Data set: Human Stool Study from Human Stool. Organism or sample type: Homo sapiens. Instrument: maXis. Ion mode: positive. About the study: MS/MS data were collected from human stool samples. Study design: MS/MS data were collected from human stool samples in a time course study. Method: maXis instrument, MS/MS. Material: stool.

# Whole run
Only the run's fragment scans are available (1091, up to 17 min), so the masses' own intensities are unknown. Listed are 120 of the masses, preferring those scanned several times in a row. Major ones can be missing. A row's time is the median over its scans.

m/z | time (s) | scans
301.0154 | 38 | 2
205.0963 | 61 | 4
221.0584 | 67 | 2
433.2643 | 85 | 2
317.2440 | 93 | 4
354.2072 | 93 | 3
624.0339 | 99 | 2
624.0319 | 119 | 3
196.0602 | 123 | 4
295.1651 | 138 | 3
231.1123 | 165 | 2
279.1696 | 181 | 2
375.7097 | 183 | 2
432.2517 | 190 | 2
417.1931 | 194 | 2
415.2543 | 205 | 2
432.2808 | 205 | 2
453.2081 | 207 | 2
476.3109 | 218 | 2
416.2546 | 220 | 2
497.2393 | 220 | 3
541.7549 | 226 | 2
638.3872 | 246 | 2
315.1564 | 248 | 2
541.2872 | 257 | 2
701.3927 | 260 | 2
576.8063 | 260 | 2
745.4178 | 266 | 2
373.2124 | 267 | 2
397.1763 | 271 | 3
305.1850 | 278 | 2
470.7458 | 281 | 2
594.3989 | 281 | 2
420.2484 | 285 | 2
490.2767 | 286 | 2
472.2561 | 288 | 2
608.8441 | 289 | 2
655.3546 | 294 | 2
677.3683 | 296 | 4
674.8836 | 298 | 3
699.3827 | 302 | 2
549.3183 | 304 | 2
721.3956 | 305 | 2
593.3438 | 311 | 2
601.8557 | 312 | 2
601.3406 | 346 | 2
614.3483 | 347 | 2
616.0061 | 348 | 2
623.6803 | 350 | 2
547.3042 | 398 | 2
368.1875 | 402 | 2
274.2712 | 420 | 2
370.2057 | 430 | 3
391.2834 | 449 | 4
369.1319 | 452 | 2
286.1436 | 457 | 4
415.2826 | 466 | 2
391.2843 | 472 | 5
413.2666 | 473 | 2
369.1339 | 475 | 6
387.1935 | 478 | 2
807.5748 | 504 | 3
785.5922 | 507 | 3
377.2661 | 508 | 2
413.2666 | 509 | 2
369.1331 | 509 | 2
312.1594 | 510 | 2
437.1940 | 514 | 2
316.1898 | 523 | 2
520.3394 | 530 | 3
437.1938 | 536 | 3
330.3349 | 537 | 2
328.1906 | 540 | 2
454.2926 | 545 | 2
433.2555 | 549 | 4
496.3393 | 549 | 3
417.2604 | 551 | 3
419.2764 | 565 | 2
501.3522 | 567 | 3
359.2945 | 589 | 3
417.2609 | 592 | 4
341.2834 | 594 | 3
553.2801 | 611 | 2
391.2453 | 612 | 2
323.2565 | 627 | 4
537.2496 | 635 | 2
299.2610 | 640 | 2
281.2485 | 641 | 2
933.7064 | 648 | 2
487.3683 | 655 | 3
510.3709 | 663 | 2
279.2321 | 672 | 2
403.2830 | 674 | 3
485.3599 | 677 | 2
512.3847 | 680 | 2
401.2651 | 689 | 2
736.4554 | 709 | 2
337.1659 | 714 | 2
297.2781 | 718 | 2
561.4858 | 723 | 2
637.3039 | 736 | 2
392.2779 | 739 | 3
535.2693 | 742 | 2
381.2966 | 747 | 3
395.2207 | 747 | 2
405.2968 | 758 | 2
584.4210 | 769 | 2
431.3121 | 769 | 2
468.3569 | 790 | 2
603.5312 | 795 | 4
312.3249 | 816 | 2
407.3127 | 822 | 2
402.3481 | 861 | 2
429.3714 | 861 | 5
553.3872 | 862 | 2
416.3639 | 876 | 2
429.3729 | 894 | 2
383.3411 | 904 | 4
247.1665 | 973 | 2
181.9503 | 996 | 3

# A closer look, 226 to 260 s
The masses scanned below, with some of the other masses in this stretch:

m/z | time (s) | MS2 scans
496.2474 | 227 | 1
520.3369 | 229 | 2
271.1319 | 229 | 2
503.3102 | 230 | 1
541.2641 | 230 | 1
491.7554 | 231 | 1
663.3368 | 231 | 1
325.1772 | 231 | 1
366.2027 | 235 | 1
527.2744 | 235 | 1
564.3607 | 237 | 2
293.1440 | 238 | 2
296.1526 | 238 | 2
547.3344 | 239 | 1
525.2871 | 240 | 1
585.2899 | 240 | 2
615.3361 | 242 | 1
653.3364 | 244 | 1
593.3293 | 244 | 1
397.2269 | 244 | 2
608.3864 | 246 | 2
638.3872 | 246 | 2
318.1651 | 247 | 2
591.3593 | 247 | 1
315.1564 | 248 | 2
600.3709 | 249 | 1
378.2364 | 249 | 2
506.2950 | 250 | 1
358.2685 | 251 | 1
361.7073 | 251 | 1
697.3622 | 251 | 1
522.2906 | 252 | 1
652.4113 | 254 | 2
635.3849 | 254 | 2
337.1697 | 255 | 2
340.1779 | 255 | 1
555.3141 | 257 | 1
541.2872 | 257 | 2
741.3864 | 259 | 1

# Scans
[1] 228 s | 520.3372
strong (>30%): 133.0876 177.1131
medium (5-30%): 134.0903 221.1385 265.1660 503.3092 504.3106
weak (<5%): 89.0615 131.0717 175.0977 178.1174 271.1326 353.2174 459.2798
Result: The ion is C22H50NO12+. Class: Organooxygen compounds.
Peaks: 175.0977: C8H15O4+ | 177.1131: C8H17O4+ | 221.1385: C10H21O5+ | 265.1660: C12H25O6+ | 459.2798: C20H43O11+ | 503.3092: C22H47O12+

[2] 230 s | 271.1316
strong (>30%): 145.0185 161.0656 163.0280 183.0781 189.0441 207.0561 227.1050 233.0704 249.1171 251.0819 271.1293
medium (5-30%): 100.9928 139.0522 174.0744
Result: Likely calcium adduct ion: CaC9H24N2O3Na+.

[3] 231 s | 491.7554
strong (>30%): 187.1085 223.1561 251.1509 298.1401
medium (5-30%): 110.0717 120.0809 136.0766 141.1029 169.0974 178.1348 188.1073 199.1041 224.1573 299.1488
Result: Small ions: 141.1029 C7H13N2O+, 136.0766 C8H10NO+, 120.0809 C8H10N+. Commonly read as 120.0809 (phenylalanine immonium), though other structures fit. No confident formula. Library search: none.

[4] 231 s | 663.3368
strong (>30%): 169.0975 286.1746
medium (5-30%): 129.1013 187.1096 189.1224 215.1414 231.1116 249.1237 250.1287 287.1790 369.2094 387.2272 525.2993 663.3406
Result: C31H47N6O10+; most likely C31H46N6O10 as [M+H]+. No structure assigned. A better scan would help confirm this.
Ranked candidates for C31H46N6O10 [M+H]+: CC(NC(=O)C1CCCN1C(=O)C(NC(=O)C(Cc1ccccc1)NC(=O)C(N)CCC(=O)O)C(C)O)C(=O)NC(C(=O)O)C(C)C (in silico): 0.13 | something else: 0.87
Peaks: 129.1013: C6H13N2O+ | 169.0975: C8H13N2O2+ | 189.1224: C8H17N2O3+ | 231.1116: C13H15N2O2+ | 249.1237: C13H17N2O3+ | 286.1746: C13H24N3O4+ | 387.2272: C22H31N2O4+ | 663.3406: C31H47N6O10+ (precursor)

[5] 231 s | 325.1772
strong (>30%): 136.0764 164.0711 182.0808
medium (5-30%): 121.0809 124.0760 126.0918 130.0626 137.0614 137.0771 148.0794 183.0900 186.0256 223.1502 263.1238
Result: Small ions: 136.0764 C8H10NO+. Commonly read as 136.0764 (tyrosine immonium), though other structures fit. No confident formula. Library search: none.

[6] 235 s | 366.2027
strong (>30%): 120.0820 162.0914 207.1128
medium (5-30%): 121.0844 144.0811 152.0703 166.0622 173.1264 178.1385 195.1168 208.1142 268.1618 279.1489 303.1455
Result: Tentative composition C18H28N3O5+. A better scan would help confirm this.
Ranked candidates for C18H27N3O5 [M+H]+: Ser-Leu-Phe, CC(C)CC(NC(=O)C(N)CO)C(=O)NC(Cc1ccccc1)C(=O)O: 0.06 | Thr-Val-Phe, CC(C)C(NC(=O)C(N)C(C)O)C(=O)NC(Cc1ccccc1)C(=O)O: 0.04 | Leu-Ser-Phe, CC(C)CC(N)C(=O)NC(CO)C(=O)NC(Cc1ccccc1)C(=O)O: 0.04 | Ser-Ile-Phe, CCC(C)C(NC(=O)C(N)CO)C(=O)NC(Cc1ccccc1)C(=O)O: 0.03 | something else: 0.83
Peaks: 120.0820: C8H10N+ | 144.0811: C10H10N+ | 152.0703: C8H10NO2+ | 162.0914: C10H12NO+ | 195.1168: C15H15+ | 207.1128: C11H15N2O2+

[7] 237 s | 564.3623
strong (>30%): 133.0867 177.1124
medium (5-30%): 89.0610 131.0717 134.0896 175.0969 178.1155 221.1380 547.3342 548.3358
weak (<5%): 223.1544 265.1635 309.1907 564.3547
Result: Tentatively dodecaethylene glycol, OCCOCCOCCOCCOCCOCCOCCOCCOCCOCCOCCOCCO (C24H50O13, [M+NH4]+). A better scan would help confirm this.
Ranked candidates for C24H50O13 [M+NH4]+: dodecaethylene glycol, OCCOCCOCCOCCOCCOCCOCCOCCOCCOCCOCCOCCO: 0.66 | something else: 0.34
Peaks: 89.0610: C4H9O2+ | 133.0867: C6H13O3+ | 175.0969: C8H15O4+ | 177.1124: C8H17O4+ | 221.1380: C10H21O5+ | 547.3342: C24H51O13+ | 564.3547: C24H54NO13+ (precursor)

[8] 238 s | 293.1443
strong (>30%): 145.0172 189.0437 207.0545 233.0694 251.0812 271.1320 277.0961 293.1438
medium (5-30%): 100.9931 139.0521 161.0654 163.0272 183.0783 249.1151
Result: Likely calcium adduct ion: CaC15H25O3+.

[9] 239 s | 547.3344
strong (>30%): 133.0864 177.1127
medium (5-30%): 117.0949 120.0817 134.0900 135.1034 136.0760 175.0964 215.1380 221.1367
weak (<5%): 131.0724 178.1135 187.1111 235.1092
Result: Comes out with scan 7, and together they fit one molecule, C24H50O13, as [M+NH4]+ there and [M+H]+ here. [M+H]+ of C24H50O13, probably dodecaethylene glycol, OCCOCCOCCOCCOCCOCCOCCOCCOCCOCCOCCOCCO. Class: Organooxygen compounds.
Ranked candidates for C24H50O13 [M+H]+: dodecaethylene glycol, OCCOCCOCCOCCOCCOCCOCCOCCOCCOCCOCCOCCO: 0.81 | something else: 0.19
Peaks: 133.0864: C6H13O3+ (piece *CCOCCOCCO) | 175.0964: C8H15O4+ | 177.1127: C8H17O4+ (piece *CCOCCOCCOCCO) | 221.1367: C10H21O5+ (piece *CCOCCOCCOCCOCCO)

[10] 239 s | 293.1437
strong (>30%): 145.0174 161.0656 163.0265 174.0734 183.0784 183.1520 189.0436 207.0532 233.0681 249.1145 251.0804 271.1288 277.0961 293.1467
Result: Likely calcium adduct ion: CaC15H25O3+.

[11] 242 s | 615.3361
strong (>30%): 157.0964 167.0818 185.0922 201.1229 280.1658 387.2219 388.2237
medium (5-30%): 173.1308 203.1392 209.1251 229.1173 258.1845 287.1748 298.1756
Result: Tentative composition C27H47N6O10+.
Peaks: 157.0964: C7H13N2O2+ | 167.0818: C8H11N2O2+ | 173.1308: C13H17+ | 185.0922: C8H13N2O3+ | 201.1229: C9H17N2O3+ | 203.1392: C9H19N2O3+ | 209.1251: C6H17N4O4+ | 229.1173: C10H17N2O4+ | 258.1845: C17H24NO+ | 280.1658: C14H22N3O3+ | 287.1748: C17H23N2O2+ | 298.1756: C14H24N3O4+

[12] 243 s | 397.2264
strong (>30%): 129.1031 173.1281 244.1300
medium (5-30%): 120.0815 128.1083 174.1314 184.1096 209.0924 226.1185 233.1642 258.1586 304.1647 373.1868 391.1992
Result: Small ions: 129.1031 C6H13N2O+, 120.0815 C8H10N+. Commonly read as 120.0815 (phenylalanine immonium), though other structures fit. No confident formula. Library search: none.

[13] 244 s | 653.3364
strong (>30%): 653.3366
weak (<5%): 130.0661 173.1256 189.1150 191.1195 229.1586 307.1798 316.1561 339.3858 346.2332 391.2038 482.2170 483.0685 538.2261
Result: Tentative composition C28H54NaO15+. Another ion of the same compound would help confirm this.

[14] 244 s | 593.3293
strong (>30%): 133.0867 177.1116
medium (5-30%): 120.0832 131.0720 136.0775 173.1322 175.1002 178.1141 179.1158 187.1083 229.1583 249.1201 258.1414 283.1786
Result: Small ions: 173.1322 C13H17+. No confident formula. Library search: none.

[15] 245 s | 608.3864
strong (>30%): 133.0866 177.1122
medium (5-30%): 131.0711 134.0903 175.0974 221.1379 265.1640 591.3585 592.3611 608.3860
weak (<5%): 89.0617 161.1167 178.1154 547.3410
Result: [M+NH4]+ of C26H54O14, probably HO-PEG13-OH, OCCOCCOCCOCCOCCOCCOCCOCCOCCOCCOCCOCCOCCO. Class: Organooxygen compounds.
Ranked candidates for C26H54O14 [M+NH4]+: HO-PEG13-OH, OCCOCCOCCOCCOCCOCCOCCOCCOCCOCCOCCOCCOCCO: 0.74 | something else: 0.26
Peaks: 131.0711: C6H11O3+ | 133.0866: C6H13O3+ (piece *CCOCCOCCO) | 161.1167: C8H17O3+ | 175.0974: C8H15O4+ | 177.1122: C8H17O4+ (piece *CCOCCOCCOCCO) | 221.1379: C10H21O5+ (piece *CCOCCOCCOCCOCCO) | 265.1640: C12H25O6+ (piece *CCOCCOCCOCCOCCOCCO) | 591.3585: C26H55O14+ | 608.3860: C26H58NO14+ (precursor)

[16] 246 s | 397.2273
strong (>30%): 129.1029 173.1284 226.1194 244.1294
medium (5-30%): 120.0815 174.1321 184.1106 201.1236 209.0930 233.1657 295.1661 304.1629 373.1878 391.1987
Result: Small ions: 129.1029 C6H13N2O+, 120.0815 C8H10N+. Commonly read as 120.0815 (phenylalanine immonium), though other structures fit. No confident formula. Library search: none.

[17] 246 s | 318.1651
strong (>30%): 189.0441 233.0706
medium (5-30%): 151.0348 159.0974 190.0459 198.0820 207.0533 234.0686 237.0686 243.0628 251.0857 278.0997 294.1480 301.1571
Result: Tentative composition C13H24N3O6+. The call may need more than this one scan. Much of the strong signal is not assigned to this ion.

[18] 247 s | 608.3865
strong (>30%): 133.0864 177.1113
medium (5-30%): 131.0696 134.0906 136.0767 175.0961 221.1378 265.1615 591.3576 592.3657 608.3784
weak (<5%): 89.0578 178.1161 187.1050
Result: [M+NH4]+ of C26H54O14, probably HO-PEG13-OH, OCCOCCOCCOCCOCCOCCOCCOCCOCCOCCOCCOCCOCCO. Class: Organooxygen compounds.
Ranked candidates for C26H54O14 [M+NH4]+: HO-PEG13-OH, OCCOCCOCCOCCOCCOCCOCCOCCOCCOCCOCCOCCOCCO: 0.72 | something else: 0.28
Peaks: 131.0696: C6H11O3+ | 133.0864: C6H13O3+ (piece *CCOCCOCCO) | 175.0961: C8H15O4+ | 177.1113: C8H17O4+ (piece *CCOCCOCCOCCO) | 221.1378: C10H21O5+ (piece *CCOCCOCCOCCOCCO) | 591.3576: C26H55O14+ | 608.3784: C26H58NO14+ (precursor)

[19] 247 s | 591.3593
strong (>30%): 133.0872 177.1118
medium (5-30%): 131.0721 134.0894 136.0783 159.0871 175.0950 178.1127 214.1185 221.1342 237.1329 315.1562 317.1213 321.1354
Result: Comes out with scan 15, and the two masses fit one molecule, C26H54O14, as [M+NH4]+ there and [M+H]+ here. That would make the ion C26H55O14+.

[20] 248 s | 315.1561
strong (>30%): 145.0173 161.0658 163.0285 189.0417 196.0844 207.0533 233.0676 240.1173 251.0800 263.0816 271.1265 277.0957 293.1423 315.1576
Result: No confident formula. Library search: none.

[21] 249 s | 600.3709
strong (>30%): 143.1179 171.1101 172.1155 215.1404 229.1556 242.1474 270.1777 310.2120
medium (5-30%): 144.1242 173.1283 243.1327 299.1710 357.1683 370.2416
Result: C27H50N7O8+; most likely C27H49N7O8 as [M+H]+. No structure assigned. A better scan would help confirm this.
Peaks: 143.1179: C7H15N2O+ | 144.1242: C5H14N5+ | 173.1283: C8H17N2O2+ | 215.1404: C10H19N2O3+ | 229.1556: C11H21N2O3+ | 242.1474: C6H20N5O5+ | 243.1327: C11H19N2O4+ | 270.1777: C8H24N5O5+ | 310.2120: C16H28N3O3+ | 357.1683: C16H25N2O7+

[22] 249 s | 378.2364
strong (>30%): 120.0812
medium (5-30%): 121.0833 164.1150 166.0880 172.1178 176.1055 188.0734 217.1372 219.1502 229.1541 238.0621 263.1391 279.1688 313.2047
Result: Tentative composition C20H32N3O4+.
Ranked candidates for C20H31N3O4 [M+H]+: Phe-Val-Ile, CCC(C)C(NC(=O)C(NC(=O)C(N)Cc1ccccc1)C(C)C)C(=O)O: 0.10 | Phe-Val-Leu, CC(C)CC(NC(=O)C(NC(=O)C(N)Cc1ccccc1)C(C)C)C(=O)O: 0.06 | Val-Phe-Ile, CCC(C)C(NC(=O)C(Cc1ccccc1)NC(=O)C(N)C(C)C)C(=O)O: 0.06 | Val-Phe-Leu, CC(C)CC(NC(=O)C(Cc1ccccc1)NC(=O)C(N)C(C)C)C(=O)O: 0.03 | something else: 0.75
Peaks: 120.0812: C8H10N+ | 176.1055: C11H14NO+ | 219.1502: C13H19N2O+ | 229.1541: C11H21N2O3+ | 263.1391: C14H19N2O3+ | 279.1688: C15H23N2O3+

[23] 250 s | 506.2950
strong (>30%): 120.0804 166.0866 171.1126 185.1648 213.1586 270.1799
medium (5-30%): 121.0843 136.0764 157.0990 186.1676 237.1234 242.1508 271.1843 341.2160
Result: C25H40N5O6+; most likely C25H39N5O6 as [M+H]+. No structure assigned. Class: Polypeptides.
Peaks: 120.0804: C8H10N+ | 136.0764: C8H10NO+ | 166.0866: C9H12NO2+ | 171.1126: C8H15N2O2+ | 185.1648: C10H21N2O+ | 213.1586: C11H21N2O2+ | 237.1234: C12H17N2O3+ | 242.1508: C11H20N3O3+ | 270.1799: C13H24N3O3+ | 341.2160: C16H29N4O4+

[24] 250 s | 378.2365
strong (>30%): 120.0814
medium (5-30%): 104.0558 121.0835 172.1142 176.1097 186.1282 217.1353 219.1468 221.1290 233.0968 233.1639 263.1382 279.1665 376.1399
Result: C20H32N3O4+; most likely C20H31N3O4 as [M+H]+. No structure assigned. A better scan would help confirm this.
Ranked candidates for C20H31N3O4 [M+H]+: Phe-Val-Ile, CCC(C)C(NC(=O)C(NC(=O)C(N)Cc1ccccc1)C(C)C)C(=O)O: 0.19 | Phe-Val-Leu, CC(C)CC(NC(=O)C(NC(=O)C(N)Cc1ccccc1)C(C)C)C(=O)O: 0.08 | Val-Phe-Ile, CCC(C)C(NC(=O)C(Cc1ccccc1)NC(=O)C(N)C(C)C)C(=O)O: 0.07 | Leu-Phe-Val, CC(C)CC(N)C(=O)NC(Cc1ccccc1)C(=O)NC(C(=O)O)C(C)C: 0.06 | Val-Phe-Leu, CC(C)CC(NC(=O)C(Cc1ccccc1)NC(=O)C(N)C(C)C)C(=O)O: 0.04 | something else: 0.56
Peaks: 120.0814: C8H10N+ | 186.1282: C13H16N+ | 221.1290: C12H17N2O2+ | 233.1639: C14H21N2O+ | 263.1382: C14H19N2O3+

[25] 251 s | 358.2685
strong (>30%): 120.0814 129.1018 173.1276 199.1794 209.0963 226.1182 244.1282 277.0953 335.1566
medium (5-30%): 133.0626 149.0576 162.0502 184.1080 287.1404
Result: Tentative composition C18H36N3O4+. A better scan would help confirm this.
Ranked candidates for C18H35N3O4 [M+H]+: Leu-leu-leu, CC(C)CC(N)C(=O)NC(CC(C)C)C(=O)NC(CC(C)C)C(=O)O: 0.14 | Ile-Ile-Ile, CCC(C)C(N)C(=O)NC(C(=O)NC(C(=O)O)C(C)CC)C(C)CC: 0.07 | Leu-Ile-Ile, CCC(C)C(NC(=O)C(NC(=O)C(N)CC(C)C)C(C)CC)C(=O)O: 0.05 | Leu-Leu-Ile, CCC(C)C(NC(=O)C(CC(C)C)NC(=O)C(N)CC(C)C)C(=O)O: 0.03 | something else: 0.71
Peaks: 120.0814: C8H10N+ | 129.1018: C6H13N2O+ | 162.0502: C4H8N3O4+ | 173.1276: C8H17N2O2+ | 184.1080: C8H14N3O2+ | 199.1794: C11H23N2O+ | 244.1282: C10H18N3O4+

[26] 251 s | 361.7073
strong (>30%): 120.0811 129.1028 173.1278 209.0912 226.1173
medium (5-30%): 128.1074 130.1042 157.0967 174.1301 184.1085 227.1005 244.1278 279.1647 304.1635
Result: Small ions: 120.0811 C8H10N+. Commonly read as 120.0811 (phenylalanine immonium), though other structures fit. No confident formula. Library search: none.

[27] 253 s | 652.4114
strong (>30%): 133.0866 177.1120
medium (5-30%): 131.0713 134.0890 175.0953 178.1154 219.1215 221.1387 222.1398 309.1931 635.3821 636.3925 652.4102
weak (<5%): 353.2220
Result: [M+NH4]+ of C28H58O15, probably HO-PEG14-OH, OCCOCCOCCOCCOCCOCCOCCOCCOCCOCCOCCOCCOCCOCCO. Class: Organooxygen compounds.
Ranked candidates for C28H58O15 [M+NH4]+: HO-PEG14-OH, OCCOCCOCCOCCOCCOCCOCCOCCOCCOCCOCCOCCOCCOCCO: 0.83 | something else: 0.17
Peaks: 131.0713: C6H11O3+ | 133.0866: C6H13O3+ (piece *CCOCCOCCO) | 175.0953: C8H15O4+ | 177.1120: C8H17O4+ (piece *CCOCCOCCOCCO) | 219.1215: C10H19O5+ | 221.1387: C10H21O5+ (piece *CCOCCOCCOCCOCCO) | 635.3821: C28H59O15+ | 652.4102: C28H62NO15+ (precursor)

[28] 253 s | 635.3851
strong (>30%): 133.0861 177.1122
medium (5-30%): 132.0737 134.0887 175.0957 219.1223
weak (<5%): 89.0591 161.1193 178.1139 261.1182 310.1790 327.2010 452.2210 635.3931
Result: Appears at about the same time as scan 27, and together they fit one molecule, C28H58O15, as [M+NH4]+ there and [M+H]+ here. Tentatively HO-PEG14-OH, OCCOCCOCCOCCOCCOCCOCCOCCOCCOCCOCCOCCOCCOCCO (C28H58O15, [M+H]+). Class: Organooxygen compounds.
Ranked candidates for C28H58O15 [M+H]+: HO-PEG14-OH, OCCOCCOCCOCCOCCOCCOCCOCCOCCOCCOCCOCCOCCOCCO: 0.56 | something else: 0.44
Peaks: 89.0591: C4H9O2+ | 133.0861: C6H13O3+ | 175.0957: C8H15O4+ | 177.1122: C8H17O4+ | 219.1223: C10H19O5+ | 327.2010: C14H31O8+

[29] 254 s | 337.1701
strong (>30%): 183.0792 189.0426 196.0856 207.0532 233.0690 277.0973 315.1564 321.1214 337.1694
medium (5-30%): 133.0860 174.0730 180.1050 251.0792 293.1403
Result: Likely calcium adduct ion: CaC17H29O4+.

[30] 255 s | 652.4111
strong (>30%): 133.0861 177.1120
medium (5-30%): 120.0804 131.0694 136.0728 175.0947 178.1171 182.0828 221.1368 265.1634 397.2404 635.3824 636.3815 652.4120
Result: Tentatively HO-PEG14-OH, OCCOCCOCCOCCOCCOCCOCCOCCOCCOCCOCCOCCOCCOCCO (C28H58O15, [M+NH4]+). Class: Organooxygen compounds.
Ranked candidates for C28H58O15 [M+NH4]+: HO-PEG14-OH, OCCOCCOCCOCCOCCOCCOCCOCCOCCOCCOCCOCCOCCOCCO: 0.50 | something else: 0.50
Peaks: 131.0694: C6H11O3+ | 133.0861: C6H13O3+ | 177.1120: C8H17O4+ | 221.1368: C10H21O5+ | 265.1634: C12H25O6+ | 635.3824: C28H59O15+ | 636.3815: C27H58NO15+ | 652.4120: C28H62NO15+ (precursor)

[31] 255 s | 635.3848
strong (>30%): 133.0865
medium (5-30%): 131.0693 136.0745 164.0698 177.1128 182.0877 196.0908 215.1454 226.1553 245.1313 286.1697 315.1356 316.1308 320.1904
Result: Comes out with scan 27, and together they fit one molecule, C28H58O15, as [M+NH4]+ there and [M+H]+ here. [M+H]+ of C28H58O15, probably HO-PEG14-OH, OCCOCCOCCOCCOCCOCCOCCOCCOCCOCCOCCOCCOCCOCCO. Class: Organooxygen compounds.
Ranked candidates for C28H58O15 [M+H]+: HO-PEG14-OH, OCCOCCOCCOCCOCCOCCOCCOCCOCCOCCOCCOCCOCCOCCO: 0.81 | something else: 0.19
Peaks: 131.0693: C6H11O3+ | 133.0865: C6H13O3+ (piece *CCOCCOCCO) | 177.1128: C8H17O4+ (piece *CCOCCOCCOCCO) | 245.1313: C19H17+ | 315.1356: C22H19O2+

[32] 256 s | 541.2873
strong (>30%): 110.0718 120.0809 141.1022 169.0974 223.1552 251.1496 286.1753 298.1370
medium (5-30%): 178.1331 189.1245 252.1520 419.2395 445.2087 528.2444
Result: Small ions: 120.0809 C8H10N+. Commonly read as 120.0809 (phenylalanine immonium), though other structures fit. No confident formula. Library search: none.

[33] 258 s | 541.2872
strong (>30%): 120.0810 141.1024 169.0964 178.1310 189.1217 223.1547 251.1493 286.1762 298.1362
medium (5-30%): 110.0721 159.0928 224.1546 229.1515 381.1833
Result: Small ions: 120.0810 C8H10N+. Commonly read as 120.0810 (phenylalanine immonium), though other structures fit. No confident formula. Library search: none.

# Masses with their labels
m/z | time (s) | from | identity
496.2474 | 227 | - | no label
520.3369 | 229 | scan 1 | C22H50NO12+, in a PEG-type series, so probably a contaminant
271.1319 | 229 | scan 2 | probably a calcium adduct ion, in a PEG-type series, so probably a contaminant
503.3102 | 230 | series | likely a PEG-type polymer or detergent, one of a series with steps of C2H4O
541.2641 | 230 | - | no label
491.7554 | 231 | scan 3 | no label
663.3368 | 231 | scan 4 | probably C31H46N6O10 [M+H]+
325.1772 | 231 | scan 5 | no label
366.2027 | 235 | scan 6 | tentatively C18H28N3O5+
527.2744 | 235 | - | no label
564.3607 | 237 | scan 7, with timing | probably [M+NH4]+ of the molecule that gives 547.3344 (likely dodecaethylene glycol), usually a lab contaminant
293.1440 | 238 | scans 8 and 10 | probably a calcium adduct ion, in a PEG-type series, so probably a contaminant
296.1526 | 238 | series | likely a PEG-type polymer or detergent, one of a series with steps of C2H4O
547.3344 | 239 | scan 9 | likely dodecaethylene glycol, C24H50O13 [M+H]+, usually a lab contaminant
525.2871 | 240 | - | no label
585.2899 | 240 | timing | probably [M+K]+ of the molecule that gives 547.3344 (likely dodecaethylene glycol), usually a lab contaminant
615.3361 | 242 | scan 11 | tentatively C27H47N6O10+
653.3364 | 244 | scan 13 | tentatively C28H54NaO15+, in a PEG-type series, so probably a contaminant
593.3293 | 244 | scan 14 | no label
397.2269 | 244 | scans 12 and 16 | no label
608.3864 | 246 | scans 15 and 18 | likely HO-PEG13-OH, C26H54O14 [M+NH4]+, usually a lab contaminant
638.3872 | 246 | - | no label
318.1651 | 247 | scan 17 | tentatively C13H24N3O6+ (the spectrum may be mixed)
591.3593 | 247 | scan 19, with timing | probably [M+H]+ of the molecule that gives 608.3864 (likely HO-PEG13-OH), usually a lab contaminant
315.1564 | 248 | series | likely a PEG-type polymer or detergent, one of a series with steps of C2H4O
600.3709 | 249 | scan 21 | probably C27H49N7O8 [M+H]+
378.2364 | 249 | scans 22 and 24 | probably C20H31N3O4 [M+H]+
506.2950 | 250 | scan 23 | probably C25H39N5O6 [M+H]+
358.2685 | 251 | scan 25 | tentatively C18H36N3O4+
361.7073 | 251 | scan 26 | no label
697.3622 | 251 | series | likely a PEG-type polymer or detergent, one of a series with steps of C2H4O
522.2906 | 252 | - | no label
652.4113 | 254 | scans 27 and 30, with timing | probably [M+NH4]+ of the molecule that gives 635.3849 (likely HO-PEG14-OH), usually a lab contaminant
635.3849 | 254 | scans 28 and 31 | likely HO-PEG14-OH, C28H58O15 [M+H]+, usually a lab contaminant
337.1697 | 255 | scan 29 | probably a calcium adduct ion, in a PEG-type series, so probably a contaminant
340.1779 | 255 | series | likely a PEG-type polymer or detergent, one of a series with steps of C2H4O
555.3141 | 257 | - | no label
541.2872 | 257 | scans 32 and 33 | no label
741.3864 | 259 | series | likely a PEG-type polymer or detergent, one of a series with steps of C2H4O

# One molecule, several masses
- At 239 s, 3 masses probably come from one molecule, likely dodecaethylene glycol (C24H50O13), usually a lab contaminant: 547.3344 [M+H]+, 564.3607 [M+NH4]+ and 585.2899 [M+K]+.
- At 246 s, 2 masses probably come from one molecule, likely HO-PEG13-OH (C26H54O14), usually a lab contaminant: 608.3864 [M+NH4]+ and 591.3593 [M+H]+.
- At 254 s, 2 masses probably come from one molecule, likely HO-PEG14-OH (C28H58O15), usually a lab contaminant: 635.3849 [M+H]+ and 652.4113 [M+NH4]+.